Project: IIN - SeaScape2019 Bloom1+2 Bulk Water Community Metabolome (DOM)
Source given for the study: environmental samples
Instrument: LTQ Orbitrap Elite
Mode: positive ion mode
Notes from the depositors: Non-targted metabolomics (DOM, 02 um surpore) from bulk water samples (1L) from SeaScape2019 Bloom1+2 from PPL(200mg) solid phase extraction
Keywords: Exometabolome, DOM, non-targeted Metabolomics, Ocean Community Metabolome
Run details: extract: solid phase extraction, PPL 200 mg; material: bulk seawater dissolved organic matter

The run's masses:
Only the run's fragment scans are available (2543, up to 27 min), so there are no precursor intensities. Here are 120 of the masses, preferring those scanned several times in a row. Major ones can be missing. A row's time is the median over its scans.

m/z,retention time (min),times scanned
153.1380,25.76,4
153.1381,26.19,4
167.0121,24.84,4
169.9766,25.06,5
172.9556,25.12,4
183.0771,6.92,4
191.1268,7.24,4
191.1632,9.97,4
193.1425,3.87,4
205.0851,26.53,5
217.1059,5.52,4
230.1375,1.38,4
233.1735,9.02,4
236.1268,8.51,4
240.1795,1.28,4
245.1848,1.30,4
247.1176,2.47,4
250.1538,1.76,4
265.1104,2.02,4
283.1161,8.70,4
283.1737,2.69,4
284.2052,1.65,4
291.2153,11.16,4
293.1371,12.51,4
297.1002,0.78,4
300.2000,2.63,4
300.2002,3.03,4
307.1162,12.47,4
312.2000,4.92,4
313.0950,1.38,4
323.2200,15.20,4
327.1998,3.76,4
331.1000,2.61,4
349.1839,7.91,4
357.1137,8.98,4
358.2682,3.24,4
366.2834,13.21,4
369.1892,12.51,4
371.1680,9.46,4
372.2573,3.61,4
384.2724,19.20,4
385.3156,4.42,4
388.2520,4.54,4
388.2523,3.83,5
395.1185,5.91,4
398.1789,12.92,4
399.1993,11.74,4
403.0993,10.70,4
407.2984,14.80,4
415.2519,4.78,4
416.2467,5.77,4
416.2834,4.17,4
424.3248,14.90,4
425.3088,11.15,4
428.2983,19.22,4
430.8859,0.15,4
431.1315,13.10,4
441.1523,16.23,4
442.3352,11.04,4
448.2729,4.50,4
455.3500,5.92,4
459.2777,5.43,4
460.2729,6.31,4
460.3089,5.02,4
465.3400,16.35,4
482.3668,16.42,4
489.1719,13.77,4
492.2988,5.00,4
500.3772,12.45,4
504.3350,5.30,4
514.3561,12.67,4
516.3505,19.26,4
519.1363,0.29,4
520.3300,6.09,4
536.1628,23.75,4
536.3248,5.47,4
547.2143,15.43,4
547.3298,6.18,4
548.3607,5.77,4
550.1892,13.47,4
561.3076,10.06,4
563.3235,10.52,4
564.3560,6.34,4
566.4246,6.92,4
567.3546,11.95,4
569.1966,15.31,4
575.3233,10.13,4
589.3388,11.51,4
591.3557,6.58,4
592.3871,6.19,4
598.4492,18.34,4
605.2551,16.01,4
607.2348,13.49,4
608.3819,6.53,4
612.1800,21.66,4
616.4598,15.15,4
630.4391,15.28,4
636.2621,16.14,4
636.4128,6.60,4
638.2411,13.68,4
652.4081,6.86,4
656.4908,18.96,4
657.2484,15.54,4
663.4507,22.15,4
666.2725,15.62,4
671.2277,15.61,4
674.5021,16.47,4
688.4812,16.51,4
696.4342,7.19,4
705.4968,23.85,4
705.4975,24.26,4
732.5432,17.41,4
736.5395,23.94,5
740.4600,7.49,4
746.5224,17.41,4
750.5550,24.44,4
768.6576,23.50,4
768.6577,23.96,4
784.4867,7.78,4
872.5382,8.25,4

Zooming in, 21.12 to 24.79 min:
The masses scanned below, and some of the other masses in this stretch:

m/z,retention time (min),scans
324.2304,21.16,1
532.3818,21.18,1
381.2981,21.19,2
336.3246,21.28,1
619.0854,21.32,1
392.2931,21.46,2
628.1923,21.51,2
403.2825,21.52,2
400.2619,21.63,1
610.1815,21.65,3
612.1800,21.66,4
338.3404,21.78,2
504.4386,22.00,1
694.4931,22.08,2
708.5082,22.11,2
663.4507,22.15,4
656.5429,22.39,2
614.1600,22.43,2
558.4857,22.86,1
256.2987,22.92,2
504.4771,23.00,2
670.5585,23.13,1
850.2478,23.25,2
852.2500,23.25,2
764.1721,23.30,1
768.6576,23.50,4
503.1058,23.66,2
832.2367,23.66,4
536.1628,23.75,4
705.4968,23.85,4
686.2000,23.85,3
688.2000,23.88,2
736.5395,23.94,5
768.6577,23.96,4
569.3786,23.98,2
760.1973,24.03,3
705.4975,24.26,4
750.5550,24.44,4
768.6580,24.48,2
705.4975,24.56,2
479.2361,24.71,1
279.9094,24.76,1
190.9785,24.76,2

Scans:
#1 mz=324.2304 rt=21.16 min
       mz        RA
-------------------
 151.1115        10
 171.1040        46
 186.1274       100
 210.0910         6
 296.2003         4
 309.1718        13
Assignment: Peaks explained: 186.1274 C13H16N+, 151.1115 C10H15O+. Ion formula C22H30NO+; adduct and structure open.

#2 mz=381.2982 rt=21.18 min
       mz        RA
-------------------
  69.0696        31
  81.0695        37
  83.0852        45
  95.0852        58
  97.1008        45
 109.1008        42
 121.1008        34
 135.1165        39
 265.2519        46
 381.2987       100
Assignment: Assigned product ions: 265.2519 C18H33O+, 95.0852 C7H11+. Ion formula C23H41O4+; adduct and structure open. Class: Glycerolipids.

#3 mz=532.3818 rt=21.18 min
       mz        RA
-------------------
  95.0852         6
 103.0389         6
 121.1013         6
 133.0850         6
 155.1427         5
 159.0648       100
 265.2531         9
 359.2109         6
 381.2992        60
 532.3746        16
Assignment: Ranked ion formulas (unconfirmed): C28H54NO8+, score 0.69. Under C28H54NO8+: fragment formulas: 381.2992 C23H41O4+, 159.0648 C7H11O4+.

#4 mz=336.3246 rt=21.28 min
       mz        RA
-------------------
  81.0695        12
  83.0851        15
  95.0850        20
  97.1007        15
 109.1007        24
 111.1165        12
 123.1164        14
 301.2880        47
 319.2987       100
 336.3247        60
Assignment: Fragments: 319.2987 C22H39O+, 301.2880 C22H37+, 109.1007 C8H13+, 95.0850 C7H11+. Ion formula C22H42NO+; adduct and structure open.

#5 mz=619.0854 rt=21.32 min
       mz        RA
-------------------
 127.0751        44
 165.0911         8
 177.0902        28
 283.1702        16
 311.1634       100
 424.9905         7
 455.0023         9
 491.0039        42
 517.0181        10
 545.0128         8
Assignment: Small ions: 165.0911 C10H13O2+, 127.0751 C7H11O2+.

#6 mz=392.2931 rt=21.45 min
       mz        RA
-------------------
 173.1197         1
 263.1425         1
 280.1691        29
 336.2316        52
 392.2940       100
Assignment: C27H38NO+; most likely C27H37NO as [M+H]+. No structure assigned.

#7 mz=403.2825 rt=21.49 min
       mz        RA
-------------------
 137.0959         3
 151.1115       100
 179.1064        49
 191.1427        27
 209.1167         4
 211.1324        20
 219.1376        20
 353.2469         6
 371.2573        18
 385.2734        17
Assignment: Assigned ions: 371.2573 C24H35O3+, 219.1376 C14H19O2+, 211.1324 C12H19O3+, 191.1427 C13H19O+, 179.1064 C11H15O2+, 151.1115 C10H15O+. Ion formula C25H39O4+; adduct and structure open.

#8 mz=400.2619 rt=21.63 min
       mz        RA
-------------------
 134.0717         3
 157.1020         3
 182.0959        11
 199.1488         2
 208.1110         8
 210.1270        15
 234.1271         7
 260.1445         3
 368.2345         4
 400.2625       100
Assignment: Fragments: 234.1271 C17H16N+, 210.1270 C15H16N+, 208.1110 C15H14N+, 182.0959 C13H12N+. Ion formula probably C28H34NO+.
Structure candidates, most likely first: Aflavazole, Cc1cc2[nH]c3ccccc3c2c2c1CCC13C(O)CCC(C)C1(C)C(O)CC(C)C23 as [M+H-H2O]+: 0.15 | CC12CCC3=CC4=CC(O)CCC4CCC3C1CCC2c1ccc2ccncc2c1 as [M+H]+: 0.07 | CC12CCC(O)CC1=CCC1C2CCC2(C)C(c3cnc4cccccc3-4)=CCC12 as [M+H]+: 0.06 | CC1CCC2(C=O)C(=CCC3C4CC=C(n5ccc6ccccc65)C4(C)CCC32)C1 as [M+H]+: 0.06 | CC1CCC2(C)C(=CCC3C2CCC2(C=O)C(n4ccc5ccccc54)=CCC32)C1 as [M+H]+: 0.05 | not listed: 0.61

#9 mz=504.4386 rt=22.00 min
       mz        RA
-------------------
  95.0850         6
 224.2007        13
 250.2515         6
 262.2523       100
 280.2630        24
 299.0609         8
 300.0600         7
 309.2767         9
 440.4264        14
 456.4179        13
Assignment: C32H58NO3+; most likely C32H57NO3 as [M+H]+. No structure assigned.

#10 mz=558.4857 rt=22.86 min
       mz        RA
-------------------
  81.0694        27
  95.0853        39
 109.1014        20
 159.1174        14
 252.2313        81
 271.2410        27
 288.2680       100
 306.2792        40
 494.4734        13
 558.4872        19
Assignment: Assigned product ions: 306.2792 C20H36NO+, 288.2680 C20H34N+, 252.2313 C16H30NO+. Ion formula probably C36H64NO3+.

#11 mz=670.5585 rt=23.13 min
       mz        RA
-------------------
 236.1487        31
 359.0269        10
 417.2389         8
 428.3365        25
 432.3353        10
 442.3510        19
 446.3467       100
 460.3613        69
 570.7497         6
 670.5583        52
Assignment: Ion formula probably C39H76NO7+.

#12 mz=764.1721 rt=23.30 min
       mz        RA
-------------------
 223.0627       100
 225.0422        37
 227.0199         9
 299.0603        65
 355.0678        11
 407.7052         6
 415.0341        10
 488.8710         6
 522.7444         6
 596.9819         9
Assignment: Reads as siloxane background ion. This scan alone may not settle the call.

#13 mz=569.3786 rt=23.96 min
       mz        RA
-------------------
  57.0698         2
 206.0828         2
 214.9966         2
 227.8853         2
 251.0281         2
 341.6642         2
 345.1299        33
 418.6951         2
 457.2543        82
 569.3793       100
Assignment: Fragments: 457.2543 C25H38NaO6+, 345.1299 C17H22NaO6+. C33H54NaO6+; most likely C33H54O6 as [M+Na]+. No structure assigned.
Structure candidates for C33H54O6 [M+Na]+, most likely first: trioctyl benzene-1,2,4-tricarboxylate, CCCCCCCCOC(=O)c1ccc(C(=O)OCCCCCCCC)c(C(=O)OCCCCCCCC)c1: 0.12 | Tris(2-ethylhexyl)trimellitate, CCCCC(CC)COC(=O)c1ccc(C(=O)OCC(CC)CCCC)c(C(=O)OCC(CC)CCCC)c1: 0.11 | trioctan-2-yl benzene-1,2,4-tricarboxylate, CCCCCCC(C)OC(=O)c1ccc(C(=O)OC(C)CCCCCC)c(C(=O)OC(C)CCCCCC)c1: 0.07 | tris(6-methylheptyl) benzene-1,2,4-tricarboxylate, CC(C)CCCCCOC(=O)c1ccc(C(=O)OCCCCCC(C)C)c(C(=O)OCCCCCC(C)C)c1: 0.05 | not listed: 0.65

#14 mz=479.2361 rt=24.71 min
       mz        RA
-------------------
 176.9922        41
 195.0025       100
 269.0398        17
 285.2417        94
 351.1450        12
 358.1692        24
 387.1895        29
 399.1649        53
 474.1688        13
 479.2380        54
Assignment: Fragments: 285.2417 C17H33O3+, 195.0025 C3H9NaO6P+, 176.9922 C3H7NaO5P+. Likely the lipid LPG 14:0 (C20H41O9P, [M+Na]+).

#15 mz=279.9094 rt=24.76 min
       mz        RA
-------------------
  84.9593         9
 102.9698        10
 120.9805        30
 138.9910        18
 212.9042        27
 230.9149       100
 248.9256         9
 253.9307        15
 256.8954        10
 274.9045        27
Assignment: Reads as inorganic or metal-containing ion.

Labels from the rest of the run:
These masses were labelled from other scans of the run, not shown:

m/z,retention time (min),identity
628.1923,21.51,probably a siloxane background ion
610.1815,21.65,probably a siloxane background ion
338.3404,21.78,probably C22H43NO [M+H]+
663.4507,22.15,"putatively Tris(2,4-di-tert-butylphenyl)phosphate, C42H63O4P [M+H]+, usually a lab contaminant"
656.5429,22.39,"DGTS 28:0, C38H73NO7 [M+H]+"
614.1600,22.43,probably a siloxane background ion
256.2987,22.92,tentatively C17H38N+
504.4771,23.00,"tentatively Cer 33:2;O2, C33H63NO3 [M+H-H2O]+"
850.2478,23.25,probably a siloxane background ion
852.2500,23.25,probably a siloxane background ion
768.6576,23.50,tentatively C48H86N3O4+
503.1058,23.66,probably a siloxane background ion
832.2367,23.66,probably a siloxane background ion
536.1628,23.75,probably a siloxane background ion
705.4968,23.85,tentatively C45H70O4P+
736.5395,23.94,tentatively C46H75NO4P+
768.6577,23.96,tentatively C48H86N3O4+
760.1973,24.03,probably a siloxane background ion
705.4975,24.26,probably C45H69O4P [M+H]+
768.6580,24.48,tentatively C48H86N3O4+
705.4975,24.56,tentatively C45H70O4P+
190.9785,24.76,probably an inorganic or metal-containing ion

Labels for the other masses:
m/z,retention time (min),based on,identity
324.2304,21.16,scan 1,C22H30NO+
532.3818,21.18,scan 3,unknown
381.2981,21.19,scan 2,C23H41O4+
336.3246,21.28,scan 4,C22H42NO+
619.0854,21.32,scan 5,unknown
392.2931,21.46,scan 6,probably C27H37NO [M+H]+
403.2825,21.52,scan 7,C25H39O4+
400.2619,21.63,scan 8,tentatively C28H34NO+
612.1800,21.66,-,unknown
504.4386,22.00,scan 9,probably C32H57NO3 [M+H]+
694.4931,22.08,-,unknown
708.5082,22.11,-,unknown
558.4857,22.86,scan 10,tentatively C36H64NO3+
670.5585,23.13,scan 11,tentatively C39H76NO7+
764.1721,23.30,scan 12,probably a siloxane background ion
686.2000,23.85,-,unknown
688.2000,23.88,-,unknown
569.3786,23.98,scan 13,probably C33H54O6 [M+Na]+
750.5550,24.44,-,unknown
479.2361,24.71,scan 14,"likely LPG 14:0, C20H41O9P [M+Na]+"
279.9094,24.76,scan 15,probably an inorganic or metal-containing ion